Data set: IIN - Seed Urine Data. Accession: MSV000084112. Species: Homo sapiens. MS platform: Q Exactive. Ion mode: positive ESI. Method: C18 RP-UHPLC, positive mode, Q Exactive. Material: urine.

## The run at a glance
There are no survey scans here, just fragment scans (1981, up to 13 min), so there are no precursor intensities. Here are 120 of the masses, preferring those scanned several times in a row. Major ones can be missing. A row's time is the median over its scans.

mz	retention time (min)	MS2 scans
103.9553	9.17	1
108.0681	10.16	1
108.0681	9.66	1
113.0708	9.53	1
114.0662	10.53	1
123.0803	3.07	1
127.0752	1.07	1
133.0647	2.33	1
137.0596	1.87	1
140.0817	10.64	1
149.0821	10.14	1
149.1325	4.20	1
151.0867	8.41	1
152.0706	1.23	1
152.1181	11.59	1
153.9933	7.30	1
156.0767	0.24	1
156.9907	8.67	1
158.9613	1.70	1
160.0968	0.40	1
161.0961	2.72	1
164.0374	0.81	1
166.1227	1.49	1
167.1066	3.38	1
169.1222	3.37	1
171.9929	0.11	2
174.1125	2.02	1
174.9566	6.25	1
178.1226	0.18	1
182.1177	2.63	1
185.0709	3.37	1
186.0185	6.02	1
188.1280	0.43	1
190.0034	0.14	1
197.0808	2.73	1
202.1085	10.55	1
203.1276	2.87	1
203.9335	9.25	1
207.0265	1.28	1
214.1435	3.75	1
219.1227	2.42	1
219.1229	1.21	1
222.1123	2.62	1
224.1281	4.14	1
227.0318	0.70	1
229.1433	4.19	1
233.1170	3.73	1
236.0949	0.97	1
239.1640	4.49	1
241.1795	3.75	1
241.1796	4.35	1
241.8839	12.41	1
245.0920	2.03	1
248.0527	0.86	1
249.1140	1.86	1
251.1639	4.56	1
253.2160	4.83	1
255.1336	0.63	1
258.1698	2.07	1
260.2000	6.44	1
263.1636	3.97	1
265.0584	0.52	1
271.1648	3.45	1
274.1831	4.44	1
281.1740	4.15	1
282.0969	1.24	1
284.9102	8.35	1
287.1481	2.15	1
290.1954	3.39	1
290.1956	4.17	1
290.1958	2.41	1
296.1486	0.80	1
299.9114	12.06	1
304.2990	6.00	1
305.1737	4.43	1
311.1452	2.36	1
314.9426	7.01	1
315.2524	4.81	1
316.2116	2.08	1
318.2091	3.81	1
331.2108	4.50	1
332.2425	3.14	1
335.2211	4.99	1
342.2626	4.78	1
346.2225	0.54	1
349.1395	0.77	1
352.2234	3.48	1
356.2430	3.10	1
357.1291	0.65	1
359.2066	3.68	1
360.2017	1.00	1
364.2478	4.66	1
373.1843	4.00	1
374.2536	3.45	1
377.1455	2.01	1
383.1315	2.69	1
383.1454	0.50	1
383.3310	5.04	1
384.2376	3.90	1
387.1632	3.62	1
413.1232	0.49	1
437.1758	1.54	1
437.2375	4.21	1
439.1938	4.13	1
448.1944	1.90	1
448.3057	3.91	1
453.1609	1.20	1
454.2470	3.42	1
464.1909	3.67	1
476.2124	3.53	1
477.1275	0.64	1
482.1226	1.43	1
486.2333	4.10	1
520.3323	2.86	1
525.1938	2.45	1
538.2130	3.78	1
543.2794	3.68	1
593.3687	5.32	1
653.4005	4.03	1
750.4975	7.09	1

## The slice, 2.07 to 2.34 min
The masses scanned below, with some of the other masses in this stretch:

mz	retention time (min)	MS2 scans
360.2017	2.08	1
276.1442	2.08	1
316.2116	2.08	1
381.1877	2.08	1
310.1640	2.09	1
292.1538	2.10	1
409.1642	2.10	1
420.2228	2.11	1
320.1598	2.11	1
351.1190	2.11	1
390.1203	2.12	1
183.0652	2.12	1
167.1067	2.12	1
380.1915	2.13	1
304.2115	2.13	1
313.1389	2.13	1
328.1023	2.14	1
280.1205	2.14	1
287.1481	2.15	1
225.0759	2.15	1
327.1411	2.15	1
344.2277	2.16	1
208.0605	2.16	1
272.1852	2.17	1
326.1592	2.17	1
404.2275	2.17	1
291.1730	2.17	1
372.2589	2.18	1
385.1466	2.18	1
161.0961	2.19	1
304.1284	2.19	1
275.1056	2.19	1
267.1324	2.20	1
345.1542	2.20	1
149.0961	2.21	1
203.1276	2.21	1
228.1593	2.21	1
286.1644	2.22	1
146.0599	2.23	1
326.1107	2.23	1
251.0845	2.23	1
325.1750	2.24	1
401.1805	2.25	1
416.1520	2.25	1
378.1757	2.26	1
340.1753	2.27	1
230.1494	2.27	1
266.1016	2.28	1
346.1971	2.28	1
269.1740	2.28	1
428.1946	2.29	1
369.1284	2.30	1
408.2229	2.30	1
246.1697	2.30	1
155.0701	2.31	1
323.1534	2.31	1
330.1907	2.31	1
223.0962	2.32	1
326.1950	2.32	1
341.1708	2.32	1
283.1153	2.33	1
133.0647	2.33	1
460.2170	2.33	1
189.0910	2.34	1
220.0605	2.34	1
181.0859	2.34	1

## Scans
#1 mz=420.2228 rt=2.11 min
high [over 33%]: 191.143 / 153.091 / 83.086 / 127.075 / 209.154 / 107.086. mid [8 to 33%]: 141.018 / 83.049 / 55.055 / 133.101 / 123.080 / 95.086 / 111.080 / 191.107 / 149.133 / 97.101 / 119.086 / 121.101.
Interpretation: C19H34NO9+; most likely C19H30O9 as [M+NH4]+. No structure assigned. Confidence 0.92.
Peak formulas, by exact mass: 55.055 C4H7+; 83.049 C5H7O+; 83.086 C6H11+; 95.086 C7H11+; 97.101 C7H13+; 107.086 C8H11+; 111.080 C7H11O+; 119.086 C9H11+; 121.101 C9H13+; 123.080 C8H11O+; 127.075 C7H11O2+; 133.101 C10H13+; 141.018 C6H5O4+; 149.133 C11H17+; 153.091 C9H13O2+; 191.107 C12H15O2+; 191.143 C13H19O+; 209.154 C13H21O2+

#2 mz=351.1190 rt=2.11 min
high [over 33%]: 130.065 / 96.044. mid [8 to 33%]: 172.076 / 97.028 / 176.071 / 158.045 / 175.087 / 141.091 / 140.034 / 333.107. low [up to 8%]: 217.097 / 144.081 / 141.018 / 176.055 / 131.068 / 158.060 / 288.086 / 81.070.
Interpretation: C16H19N2O7+; most likely C16H18N2O7 as [M+H]+. No structure assigned. Confidence 0.98.
Peak formulas, by exact mass: 81.070 C6H9+; 96.044 C5H6NO+; 97.028 C5H5O2+; 130.065 C9H8N+; 140.034 C6H6NO3+; 141.018 C6H5O4+; 141.091 C8H13O2+; 144.081 C10H10N+; 158.045 C6H8NO4+; 158.060 C10H8NO+; 172.076 C11H10NO+; 175.087 C10H11N2O+; 176.055 C6H10NO5+; 176.071 C10H10NO2+; 217.097 C12H13N2O2+; 288.086 C15H14NO5+ loss of CH5NO2; 333.107 C16H17N2O6+ loss of H2O

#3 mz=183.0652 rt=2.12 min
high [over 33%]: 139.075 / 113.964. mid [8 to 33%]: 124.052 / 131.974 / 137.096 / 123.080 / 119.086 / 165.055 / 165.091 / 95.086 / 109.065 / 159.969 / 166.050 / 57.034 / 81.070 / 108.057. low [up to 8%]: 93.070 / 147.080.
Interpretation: C9H11O4+; most likely C9H10O4 as [M+H]+. No structure assigned. Confidence 0.98.
Ranked candidates for C9H10O4 [M+H]+: Veratric acid, COc1ccc(C(=O)O)cc1OC 48%; not listed 52%
Peak formulas, by exact mass: 57.034 C3H5O+; 81.070 C6H9+; 93.070 C7H9+ loss of C2H2O4; 95.086 C7H11+ loss of C2O4; 109.065 C7H9O+ loss of C2H2O3; 124.052 C7H8O2+•; 139.075 C8H11O2+ loss of CO2; 165.055 C9H9O3+ loss of H2O

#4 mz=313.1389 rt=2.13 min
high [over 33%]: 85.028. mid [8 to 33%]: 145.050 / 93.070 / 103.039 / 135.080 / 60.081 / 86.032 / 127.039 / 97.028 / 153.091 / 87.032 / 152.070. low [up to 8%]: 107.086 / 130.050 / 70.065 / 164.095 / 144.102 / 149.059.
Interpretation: C14H21N2O6+; most likely C14H20N2O6 as [M+H]+. No structure assigned. Confidence 0.86.
Ranked candidates for C14H17NO6 [M+NH4]+: Prulaurasin, N#CC(OC1OC(CO)C(O)C(O)C1O)c1ccccc1 10%; not listed 90%
Peak formulas, by exact mass: 60.081 C3H10N+; 70.065 C4H8N+; 85.028 C4H5O2+; 93.070 C7H9+; 97.028 C5H5O2+; 103.039 C4H7O3+; 107.086 C8H11+; 127.039 C6H7O3+; 130.050 C5H8NO3+; 135.080 C9H11O+; 144.102 C7H14NO2+; 145.050 C6H9O4+; 149.059 C9H9O2+; 152.070 C8H10NO2+; 153.091 C9H13O2+

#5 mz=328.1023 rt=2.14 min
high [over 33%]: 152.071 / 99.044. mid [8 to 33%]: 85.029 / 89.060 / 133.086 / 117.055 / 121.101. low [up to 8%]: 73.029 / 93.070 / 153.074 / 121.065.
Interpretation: Composition C14H18NO8+; not identified further. Confidence 1.00.
Peak formulas, by exact mass: 73.029 C3H5O2+; 85.029 C4H5O2+; 89.060 C4H9O2+; 93.070 C7H9+; 99.044 C5H7O2+; 117.055 C5H9O3+; 121.065 C8H9O+; 121.101 C9H13+; 133.086 C6H13O3+; 152.071 C8H10NO2+

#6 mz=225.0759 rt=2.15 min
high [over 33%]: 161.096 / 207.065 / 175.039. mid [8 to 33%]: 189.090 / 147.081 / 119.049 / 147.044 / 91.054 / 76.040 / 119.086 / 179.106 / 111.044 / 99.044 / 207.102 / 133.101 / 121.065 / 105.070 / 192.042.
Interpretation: Composition C11H13O5+; not identified further. Confidence 1.00.
Peak formulas, by exact mass: 91.054 C7H7+; 99.044 C5H7O2+; 105.070 C8H9+; 111.044 C6H7O2+; 119.049 C8H7O+; 119.086 C9H11+; 121.065 C8H9O+; 147.044 C9H7O2+ loss of C2H6O3; 147.081 C10H11O+ loss of CH2O4; 175.039 C10H7O3+; 192.042 C10H8O4+•; 207.065 C11H11O4+ loss of H2O

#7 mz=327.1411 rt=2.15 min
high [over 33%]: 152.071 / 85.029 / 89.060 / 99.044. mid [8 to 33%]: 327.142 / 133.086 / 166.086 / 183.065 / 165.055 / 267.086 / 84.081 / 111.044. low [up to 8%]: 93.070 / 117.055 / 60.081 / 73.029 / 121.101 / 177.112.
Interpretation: Ion C12H19N6O5+; neutral C12H18N6O5, RDBE 7; structure open.
Peak formulas, by exact mass: 60.081 C3H10N+; 73.029 C3H5O2+; 84.081 C5H10N+; 85.029 C4H5O2+; 89.060 C4H9O2+; 93.070 C7H9+; 99.044 C5H7O2+; 111.044 C6H7O2+; 117.055 C5H9O3+; 133.086 C6H13O3+; 152.071 C8H10NO2+; 166.086 C9H12NO2+; 177.112 C8H17O4+; 327.142 C12H19N6O5+ (precursor)

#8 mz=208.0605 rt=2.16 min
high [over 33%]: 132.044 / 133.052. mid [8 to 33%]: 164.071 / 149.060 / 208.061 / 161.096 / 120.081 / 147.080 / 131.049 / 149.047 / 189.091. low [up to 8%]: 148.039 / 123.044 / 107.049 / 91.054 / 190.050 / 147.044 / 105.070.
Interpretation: Composition C10H10NO4+; not identified further. Confidence 1.00.
Peak formulas, by exact mass: 91.054 C7H7+; 105.070 C8H9+; 107.049 C7H7O+; 120.081 C8H10N+ loss of C2O4; 123.044 C7H7O2+ loss of C3H3NO2; 131.049 C9H7O+ loss of CH3NO3; 132.044 C8H6NO+ loss of C2H4O3; 133.052 C8H7NO+•; 147.044 C9H7O2+ loss of CH3NO2; 148.039 C8H6NO2+ loss of C2H4O2; 149.047 C8H7NO2+•; 149.060 C9H9O2+ loss of CHNO2; 164.071 C9H10NO2+ loss of CO2; 190.050 C10H8NO3+ loss of H2O; 208.061 C10H10NO4+ (precursor)

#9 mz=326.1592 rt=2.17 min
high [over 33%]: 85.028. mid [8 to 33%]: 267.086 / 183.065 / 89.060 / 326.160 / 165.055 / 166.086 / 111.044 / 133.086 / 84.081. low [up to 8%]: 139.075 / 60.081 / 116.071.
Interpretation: C16H24NO6+; most likely C16H23NO6 as [M+H]+. No structure assigned. Confidence 0.72.
Peak formulas, by exact mass: 60.081 C3H10N+; 84.081 C5H10N+; 85.028 C4H5O2+; 89.060 C4H9O2+; 111.044 C6H7O2+; 116.071 C5H10NO2+; 133.086 C6H13O3+; 139.075 C8H11O2+; 165.055 C9H9O3+; 166.086 C9H12NO2+; 183.065 C9H11O4+; 267.086 C13H15O6+ loss of C3H9N; 326.160 C16H24NO6+ (precursor)

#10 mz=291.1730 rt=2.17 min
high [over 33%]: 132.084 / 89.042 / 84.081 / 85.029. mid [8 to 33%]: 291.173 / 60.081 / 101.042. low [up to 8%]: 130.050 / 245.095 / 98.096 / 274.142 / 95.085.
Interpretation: C13H27N2O3S+; most likely C13H26N2O3S as [M+H]+. No structure assigned. Confidence 0.81. Likely class: Carboxylic acids and derivatives.
Peak formulas, by exact mass: 60.081 C3H10N+; 84.081 C5H10N+; 85.029 C4H5O2+; 89.042 C4H9S+; 95.085 C7H11+; 98.096 C6H12N+; 101.042 C5H9S+; 130.050 C5H8NO3+; 132.084 C6H14NS+; 291.173 C13H27N2O3S+ (precursor)

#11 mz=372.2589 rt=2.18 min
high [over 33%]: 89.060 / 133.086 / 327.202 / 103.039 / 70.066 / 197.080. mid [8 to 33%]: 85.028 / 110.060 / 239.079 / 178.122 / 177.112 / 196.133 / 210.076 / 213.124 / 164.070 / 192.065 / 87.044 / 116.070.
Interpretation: Best ion formula, uncertain: C16H38NO8+. A better scan would help confirm this. Confidence 0.89.
Peak formulas, by exact mass: 85.028 C4H5O2+; 87.044 C4H7O2+; 89.060 C4H9O2+; 103.039 C4H7O3+; 133.086 C6H13O3+; 164.070 C9H10NO2+; 177.112 C8H17O4+; 178.122 C11H16NO+; 196.133 C11H18NO2+; 327.202 C14H31O8+ loss of C2H7N

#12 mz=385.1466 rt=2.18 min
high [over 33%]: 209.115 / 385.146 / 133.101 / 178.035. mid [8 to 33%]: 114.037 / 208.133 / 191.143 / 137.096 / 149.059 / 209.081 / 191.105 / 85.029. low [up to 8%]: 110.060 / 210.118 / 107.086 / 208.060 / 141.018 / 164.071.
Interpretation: Best ion formula, uncertain: C16H26NaO9+. Confidence 0.82.
Peak formulas, by exact mass: 85.029 C4H5O2+; 107.086 C8H11+; 133.101 C10H13+; 137.096 C9H13O+; 141.018 C6H5O4+; 149.059 C9H9O2+; 191.105 C10H16NaO2+; 191.143 C13H19O+; 209.081 C11H13O4+; 209.115 C10H18NaO3+; 385.146 C16H26NaO9+ (precursor)

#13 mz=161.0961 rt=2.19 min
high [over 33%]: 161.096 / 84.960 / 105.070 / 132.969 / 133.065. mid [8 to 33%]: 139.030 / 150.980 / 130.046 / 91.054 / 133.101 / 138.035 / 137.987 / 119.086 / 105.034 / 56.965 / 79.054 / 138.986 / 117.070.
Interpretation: Best ion formula, uncertain: C11H13O+. Possibly formed in the source.

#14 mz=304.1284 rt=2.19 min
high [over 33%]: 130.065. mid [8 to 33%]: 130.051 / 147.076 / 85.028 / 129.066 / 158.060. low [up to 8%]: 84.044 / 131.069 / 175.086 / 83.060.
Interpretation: Likely indol-3-ylacetylglutamine, NC(=O)CCC(NC(=O)Cc1c[nH]c2ccccc12)C(=O)O (C15H17N3O4, [M+H]+). Confidence 0.72.
Ranked candidates for C15H17N3O4 [M+H]+: indol-3-ylacetylglutamine, NC(=O)CCC(NC(=O)Cc1c[nH]c2ccccc12)C(=O)O 72%; not listed 28%
Peak formulas, by exact mass: 83.060 C4H7N2+; 84.044 C4H6NO+; 85.028 C4H5O2+; 129.066 C5H9N2O2+; 130.051 C5H8NO3+ (*C(CCC(N)=O)C(=O)O); 130.065 C9H8N+ indolylmethyl (quinolinium); 147.076 C5H11N2O3+ (*NC(CCC(N)=O)C(=O)O); 158.060 C10H8NO+ (*C(=O)Cc1c[nH]c2ccccc12); 175.086 C10H11N2O+ (*NC(=O)Cc1c[nH]c2ccccc12)

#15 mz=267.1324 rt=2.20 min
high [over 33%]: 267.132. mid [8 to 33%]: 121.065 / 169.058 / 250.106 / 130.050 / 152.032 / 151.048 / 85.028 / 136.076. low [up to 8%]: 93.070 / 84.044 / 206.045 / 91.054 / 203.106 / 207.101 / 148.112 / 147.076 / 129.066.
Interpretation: [M+Na]+ of C11H20N2O4; a weak lead is hexanoylglutamine, CCCCCC(=O)NC(CCC(N)=O)C(=O)O or something close to it. Confidence 0.66.
Ranked candidates for C11H20N2O4 [M+Na]+: hexanoylglutamine, CCCCCC(=O)NC(CCC(N)=O)C(=O)O 15%; not listed 85%
Peak formulas, by exact mass: 84.044 C4H6NO+; 85.028 C4H5O2+; 91.054 C7H7+; 93.070 C7H9+; 121.065 C8H9O+; 130.050 C5H8NO3+; 136.076 C8H10NO+; 147.076 C5H11N2O3+; 148.112 C10H14N+; 151.048 C5H8N2NaO2+; 152.032 C5H7NNaO3+; 169.058 C5H10N2NaO3+ loss of C6H10O; 250.106 C11H17NNaO4+ loss of NH3; 267.132 C11H20N2NaO4+ (precursor)

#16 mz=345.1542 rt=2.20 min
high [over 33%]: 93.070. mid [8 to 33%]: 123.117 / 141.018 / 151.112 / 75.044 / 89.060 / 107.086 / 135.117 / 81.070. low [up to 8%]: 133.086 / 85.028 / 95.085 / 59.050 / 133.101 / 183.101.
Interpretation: Best ion formula, uncertain: C16H25O8+. Confidence 0.83.
Peak formulas, by exact mass: 59.050 C3H7O+; 75.044 C3H7O2+; 81.070 C6H9+; 85.028 C4H5O2+; 89.060 C4H9O2+; 93.070 C7H9+; 95.085 C7H11+; 107.086 C8H11+; 123.117 C9H15+; 133.086 C6H13O3+; 133.101 C10H13+; 135.117 C10H15+; 141.018 C6H5O4+; 151.112 C10H15O+; 183.101 C10H15O3+

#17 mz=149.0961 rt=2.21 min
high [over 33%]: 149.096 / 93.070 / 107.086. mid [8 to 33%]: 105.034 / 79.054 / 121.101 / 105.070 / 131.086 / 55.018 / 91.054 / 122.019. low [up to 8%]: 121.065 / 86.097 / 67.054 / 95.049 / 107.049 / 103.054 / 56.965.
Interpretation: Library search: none. Formula: undetermined. Neutral losses: H2O to 131.086, CO to 121.101, C2H4 to 121.065, C2H2O to 107.086. By mass alone: 131.086 C10H11+, 121.101 C9H13+, 121.065 C8H9O+, 107.086 C8H11+, 107.049 C7H7O+, 105.070 C8H9+, 103.054 C8H7+, 95.049 C6H7O+, 93.070 C7H9+, 91.054 C7H7+, 86.097 C5H12N+, 79.054 C6H7+, 67.054 C5H7+, 55.018 C3H3O+.

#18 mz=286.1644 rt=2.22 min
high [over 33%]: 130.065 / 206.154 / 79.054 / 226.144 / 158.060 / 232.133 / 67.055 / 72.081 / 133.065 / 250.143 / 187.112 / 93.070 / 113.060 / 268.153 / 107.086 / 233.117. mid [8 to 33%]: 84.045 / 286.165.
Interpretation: Composition C14H24NO5+; not identified further. Confidence 0.99.
Peak formulas, by exact mass: 67.055 C5H7+; 72.081 C4H10N+; 79.054 C6H7+; 84.045 C4H6NO+; 93.070 C7H9+; 107.086 C8H11+; 113.060 C6H9O2+; 130.065 C9H8N+; 133.065 C9H9O+; 187.112 C13H15O+; 206.154 C13H20NO+ loss of CH4O4; 226.144 C12H20NO3+ loss of C2H4O2; 232.133 C14H18NO2+ loss of 3 H2O; 233.117 C14H17O3+ loss of 2 H2O + NH3; 250.143 C14H20NO3+ loss of 2 H2O; 286.165 C14H24NO5+ (precursor)

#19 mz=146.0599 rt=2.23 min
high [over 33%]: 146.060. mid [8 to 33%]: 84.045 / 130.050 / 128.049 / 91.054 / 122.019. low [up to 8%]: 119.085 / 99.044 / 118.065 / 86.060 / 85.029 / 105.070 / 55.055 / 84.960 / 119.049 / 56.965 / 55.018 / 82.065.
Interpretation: Composition C9H8NO+; not identified further.

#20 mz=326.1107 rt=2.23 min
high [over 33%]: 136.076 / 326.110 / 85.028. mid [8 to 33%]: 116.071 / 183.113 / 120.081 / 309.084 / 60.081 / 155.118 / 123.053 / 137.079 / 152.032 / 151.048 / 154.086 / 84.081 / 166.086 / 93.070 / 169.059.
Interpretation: Elutes with scan 14, and together they fit one molecule, C15H17N3O4, as [M+H]+ there and [M+Na]+ here. So this ion is probably C15H17N3NaO4+.
Ranked candidates for C15H17N3O4 [M+Na]+: indol-3-ylacetylglutamine, NC(=O)CCC(NC(=O)Cc1c[nH]c2ccccc12)C(=O)O 35%; not listed 65%
Peak formulas, by exact mass: 60.081 C3H10N+; 84.081 C5H10N+; 85.028 C4H5O2+; 93.070 C7H9+; 116.071 C5H10NO2+; 120.081 C8H10N+; 123.053 C4H8N2NaO+; 136.076 C8H10NO+; 151.048 C5H8N2NaO2+; 152.032 C5H7NNaO3+; 154.086 C8H12NO2+; 166.086 C9H12NO2+; 169.059 C5H10N2NaO3+; 183.113 C9H15N2O2+; 309.084 C15H14N2NaO4+ loss of NH3; 326.110 C15H17N3NaO4+ (precursor)

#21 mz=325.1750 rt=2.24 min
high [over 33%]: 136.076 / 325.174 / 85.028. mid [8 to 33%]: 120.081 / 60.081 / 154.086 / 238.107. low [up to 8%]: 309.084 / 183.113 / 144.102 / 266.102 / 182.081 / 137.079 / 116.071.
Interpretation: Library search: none. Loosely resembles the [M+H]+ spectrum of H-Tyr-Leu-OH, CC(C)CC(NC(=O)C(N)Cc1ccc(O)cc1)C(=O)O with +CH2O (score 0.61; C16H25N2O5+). Formula candidates: C16H25N2O5+ 0.29. By mass alone: 154.086 C8H12NO2+, 144.102 C7H14NO2+, 136.076 C8H10NO+, 120.081 C8H10N+, 85.028 C4H5O2+, 60.081 C3H10N+.

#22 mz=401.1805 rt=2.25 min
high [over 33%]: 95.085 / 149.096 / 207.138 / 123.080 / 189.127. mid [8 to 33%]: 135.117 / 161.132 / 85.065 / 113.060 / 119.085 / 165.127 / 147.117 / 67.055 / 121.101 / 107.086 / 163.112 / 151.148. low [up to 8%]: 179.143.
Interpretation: C19H29O9+; most likely C19H28O9 as [M+H]+. No structure assigned. Confidence 0.85.
Peak formulas, by exact mass: 67.055 C5H7+; 85.065 C5H9O+; 95.085 C7H11+; 107.086 C8H11+; 113.060 C6H9O2+; 119.085 C9H11+; 121.101 C9H13+; 123.080 C8H11O+; 135.117 C10H15+; 147.117 C11H15+; 149.096 C10H13O+; 151.148 C11H19+; 161.132 C12H17+; 163.112 C11H15O+; 165.127 C11H17O+; 179.143 C12H19O+; 189.127 C13H17O+; 207.138 C13H19O2+

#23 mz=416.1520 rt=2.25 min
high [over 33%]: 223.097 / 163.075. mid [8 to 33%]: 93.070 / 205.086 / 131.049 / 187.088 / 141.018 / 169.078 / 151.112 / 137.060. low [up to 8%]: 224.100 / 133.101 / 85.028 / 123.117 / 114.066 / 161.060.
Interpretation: Best ion formula, uncertain: C16H27NNaO10+. This ion alone may not settle the call. Confidence 0.59.
Peak formulas, by exact mass: 85.028 C4H5O2+; 93.070 C7H9+; 123.117 C9H15+; 131.049 C9H7O+; 133.101 C10H13+; 137.060 C8H9O2+; 141.018 C6H5O4+; 151.112 C10H15O+; 161.060 C10H9O2+; 163.075 C10H11O2+; 205.086 C12H13O3+; 223.097 C12H15O4+

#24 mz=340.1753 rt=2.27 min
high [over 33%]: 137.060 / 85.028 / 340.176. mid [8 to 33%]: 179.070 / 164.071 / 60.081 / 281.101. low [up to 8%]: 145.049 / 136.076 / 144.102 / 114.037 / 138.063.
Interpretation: C17H26NO6+; most likely C17H25NO6 as [M+H]+. No structure assigned. Confidence 0.86.
Ranked candidates for C17H25NO6 [M+H]+: COc1cc(CCC(=O)OC(CC(=O)[O-])C[N+](C)(C)C)ccc1O (in silico) 16%; not listed 84%
Peak formulas, by exact mass: 60.081 C3H10N+; 85.028 C4H5O2+; 136.076 C8H10NO+; 137.060 C8H9O2+; 144.102 C7H14NO2+; 145.049 C6H9O4+; 164.071 C9H10NO2+; 179.070 C10H11O3+; 281.101 C14H17O6+ loss of C3H9N; 340.176 C17H26NO6+ (precursor)

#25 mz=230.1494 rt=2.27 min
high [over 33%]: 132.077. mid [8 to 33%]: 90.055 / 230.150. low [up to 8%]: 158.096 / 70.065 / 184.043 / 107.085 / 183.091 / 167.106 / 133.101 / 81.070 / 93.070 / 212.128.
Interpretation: C10H20N3O3+; most likely C10H19N3O3 as [M+H]+. No structure assigned. Confidence 0.93.
Peak formulas, by exact mass: 70.065 C4H8N+; 81.070 C6H9+; 90.055 C3H8NO2+; 93.070 C7H9+; 107.085 C8H11+; 132.077 C4H10N3O2+ loss of C6H10O; 230.150 C10H20N3O3+ (precursor)

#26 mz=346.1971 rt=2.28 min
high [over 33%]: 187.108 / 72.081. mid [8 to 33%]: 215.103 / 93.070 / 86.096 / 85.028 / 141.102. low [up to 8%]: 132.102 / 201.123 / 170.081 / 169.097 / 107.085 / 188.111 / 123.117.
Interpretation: [M+H]+ of C15H27N3O6; a weak lead is Asp-Val-Leu, CC(C)CC(NC(=O)C(NC(=O)C(N)CC(=O)O)C(C)C)C(=O)O or something close to it. Confidence 0.50.
Peak formulas, by exact mass: 72.081 C4H10N+; 85.028 C4H5O2+; 86.096 C5H12N+; 93.070 C7H9+; 107.085 C8H11+; 123.117 C9H15+; 132.102 C6H14NO2+; 141.102 C7H13N2O+; 169.097 C8H13N2O2+; 170.081 C8H12NO3+; 187.108 C8H15N2O3+; 201.123 C9H17N2O3+; 215.103 C9H15N2O4+

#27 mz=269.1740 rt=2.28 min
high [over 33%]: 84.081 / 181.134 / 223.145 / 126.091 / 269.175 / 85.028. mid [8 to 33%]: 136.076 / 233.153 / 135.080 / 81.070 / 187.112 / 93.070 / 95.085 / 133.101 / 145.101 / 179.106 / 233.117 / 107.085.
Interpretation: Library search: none. Formula: undetermined. Neutral losses: 2 H2O to 233.153. By mass alone: 135.080 C9H11O+, 133.101 C10H13+, 107.085 C8H11+, 95.085 C7H11+, 93.070 C7H9+, 85.028 C4H5O2+, 84.081 C5H10N+, 81.070 C6H9+.

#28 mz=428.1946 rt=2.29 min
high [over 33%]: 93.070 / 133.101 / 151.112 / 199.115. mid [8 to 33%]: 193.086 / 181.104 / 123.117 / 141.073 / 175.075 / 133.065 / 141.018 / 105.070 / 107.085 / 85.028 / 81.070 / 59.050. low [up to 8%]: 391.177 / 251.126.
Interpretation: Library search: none. Formula candidates: C17H34NO9S+ 0.34. By mass alone: 151.112 C10H15O+, 141.018 C6H5O4+, 133.101 C10H13+, 123.117 C9H15+, 107.085 C8H11+, 105.070 C8H9+, 93.070 C7H9+, 85.028 C4H5O2+, 81.070 C6H9+, 59.050 C3H7O+.

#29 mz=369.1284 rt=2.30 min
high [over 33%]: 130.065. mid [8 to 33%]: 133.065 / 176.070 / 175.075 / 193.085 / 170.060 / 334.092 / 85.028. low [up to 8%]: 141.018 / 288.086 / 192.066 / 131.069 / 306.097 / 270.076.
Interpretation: C16H21N2O8+; most likely C16H17NO8 as [M+NH4]+. No structure assigned. Confidence 0.83.
Ranked candidates for C16H17NO8 [M+NH4]+: O=C(O)Cc1cn(C2OC(C(=O)O)C(O)C(O)C2O)c2ccccc12 (in silico) 11%; not listed 89%
Peak formulas, by exact mass: 85.028 C4H5O2+; 130.065 C9H8N+; 133.065 C9H9O+; 141.018 C6H5O4+; 170.060 C11H8NO+; 175.075 C11H11O2+; 176.070 C10H10NO2+; 192.066 C10H10NO3+; 270.076 C15H12NO4+; 288.086 C15H14NO5+; 306.097 C15H16NO6+ loss of CH5NO2; 334.092 C16H16NO7+ loss of H2O + NH3

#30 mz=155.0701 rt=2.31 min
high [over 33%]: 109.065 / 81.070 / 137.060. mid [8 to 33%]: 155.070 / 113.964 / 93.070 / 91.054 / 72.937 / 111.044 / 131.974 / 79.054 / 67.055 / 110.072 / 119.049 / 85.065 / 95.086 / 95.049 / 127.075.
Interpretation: Composition C8H11O3+; not identified further. Confidence 0.99.
Peak formulas, by exact mass: 67.055 C5H7+ loss of C3H4O3; 79.054 C6H7+ loss of C2H4O3; 81.070 C6H9+ loss of C2H2O3; 85.065 C5H9O+ loss of C3H2O2; 91.054 C7H7+ loss of CH2O2 + H2O; 93.070 C7H9+ loss of CH2O3; 95.049 C6H7O+ loss of C2H4O2; 109.065 C7H9O+ loss of CH2O2; 111.044 C6H7O2+ loss of C2H4O; 119.049 C8H7O+ loss of 2 H2O; 127.075 C7H11O2+ loss of CO; 137.060 C8H9O2+ loss of H2O; 155.070 C8H11O3+ (precursor)

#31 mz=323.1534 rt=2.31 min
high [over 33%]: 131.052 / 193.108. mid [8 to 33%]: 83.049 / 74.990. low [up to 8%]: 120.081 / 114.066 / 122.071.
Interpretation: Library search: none. Formula candidates: C15H23N4O2S+ 0.57. The first would be C15H22N4O2S as [M+H]+. If C15H23N4O2S+: peaks explained: 193.108 C9H13N4O+, 131.052 C6H11OS+, 122.071 C6H8N3+, 120.081 C8H10N+, 114.066 C4H8N3O+, 83.049 C5H7O+, 74.990 C2H3OS+.

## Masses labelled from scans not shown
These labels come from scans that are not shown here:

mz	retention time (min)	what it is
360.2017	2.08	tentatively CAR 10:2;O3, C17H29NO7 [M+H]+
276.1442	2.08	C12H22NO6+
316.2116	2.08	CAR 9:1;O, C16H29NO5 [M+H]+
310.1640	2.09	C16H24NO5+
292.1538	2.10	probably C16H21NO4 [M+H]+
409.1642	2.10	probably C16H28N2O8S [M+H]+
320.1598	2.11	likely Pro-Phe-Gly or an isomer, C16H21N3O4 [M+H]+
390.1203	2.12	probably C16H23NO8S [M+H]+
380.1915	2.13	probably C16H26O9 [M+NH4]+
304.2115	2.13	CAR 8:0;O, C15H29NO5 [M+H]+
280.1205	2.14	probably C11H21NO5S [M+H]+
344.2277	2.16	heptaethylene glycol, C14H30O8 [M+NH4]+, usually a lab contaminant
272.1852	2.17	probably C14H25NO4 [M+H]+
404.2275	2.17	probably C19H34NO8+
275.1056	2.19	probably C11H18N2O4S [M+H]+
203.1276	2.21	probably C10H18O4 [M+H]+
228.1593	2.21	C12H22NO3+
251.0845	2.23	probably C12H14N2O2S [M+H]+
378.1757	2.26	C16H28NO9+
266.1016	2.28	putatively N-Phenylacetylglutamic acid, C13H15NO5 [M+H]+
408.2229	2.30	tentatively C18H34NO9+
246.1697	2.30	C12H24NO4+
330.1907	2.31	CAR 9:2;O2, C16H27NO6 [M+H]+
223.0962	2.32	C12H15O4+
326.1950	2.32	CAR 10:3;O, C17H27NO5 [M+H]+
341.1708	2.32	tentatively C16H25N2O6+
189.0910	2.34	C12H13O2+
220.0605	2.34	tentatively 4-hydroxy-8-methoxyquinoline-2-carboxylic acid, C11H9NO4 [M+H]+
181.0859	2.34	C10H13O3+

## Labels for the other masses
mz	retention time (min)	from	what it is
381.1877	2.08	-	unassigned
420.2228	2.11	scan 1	probably C19H30O9 [M+NH4]+
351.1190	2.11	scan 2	probably C16H18N2O7 [M+H]+
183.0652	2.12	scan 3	probably C9H10O4 [M+H]+
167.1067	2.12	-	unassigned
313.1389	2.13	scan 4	probably C14H20N2O6 [M+H]+
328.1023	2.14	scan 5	C14H18NO8+
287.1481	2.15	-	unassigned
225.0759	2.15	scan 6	C11H13O5+
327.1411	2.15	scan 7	C12H19N6O5+
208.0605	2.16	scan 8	C10H10NO4+
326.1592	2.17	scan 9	probably C16H23NO6 [M+H]+
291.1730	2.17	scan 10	probably C13H26N2O3S [M+H]+
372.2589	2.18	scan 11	tentatively C16H38NO8+
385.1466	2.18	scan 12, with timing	probably [M+Na]+ of the molecule that gives 380.1915 (C16H26O9)
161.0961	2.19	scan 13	tentatively C11H13O+
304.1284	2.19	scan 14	likely indol-3-ylacetylglutamine, C15H17N3O4 [M+H]+
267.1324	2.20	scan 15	tentatively hexanoylglutamine or an isomer, C11H20N2O4 [M+Na]+
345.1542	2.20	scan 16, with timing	probably [M+H-H2O]+ of the molecule that gives 380.1915 (C16H26O9)
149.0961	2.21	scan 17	unassigned
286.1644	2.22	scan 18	C14H24NO5+
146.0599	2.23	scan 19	probably C9H8NO+
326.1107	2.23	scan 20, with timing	probably [M+Na]+ of the molecule that gives 304.1284 (likely indol-3-ylacetylglutamine)
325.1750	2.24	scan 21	unassigned
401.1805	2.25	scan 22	probably C19H28O9 [M+H]+
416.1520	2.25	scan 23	tentatively C16H27NNaO10+
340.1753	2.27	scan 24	probably C17H25NO6 [M+H]+
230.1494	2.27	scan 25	probably C10H19N3O3 [M+H]+
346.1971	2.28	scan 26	tentatively Asp-Val-Leu or an isomer, C15H27N3O6 [M+H]+
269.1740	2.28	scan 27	unassigned
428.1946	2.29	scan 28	unassigned
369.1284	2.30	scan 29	probably C16H17NO8 [M+NH4]+
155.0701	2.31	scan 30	C8H11O3+
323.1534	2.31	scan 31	unassigned
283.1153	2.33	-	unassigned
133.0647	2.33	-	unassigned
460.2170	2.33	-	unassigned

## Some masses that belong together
- At 2.13 min, 3 masses probably come from one molecule, C16H26O9: 380.1915 [M+NH4]+, 385.1466 [M+Na]+ and 345.1542 [M+H-H2O]+.
- At 2.19 min, 2 masses probably come from one molecule, likely indol-3-ylacetylglutamine (C15H17N3O4): 304.1284 [M+H]+ and 326.1107 [M+Na]+.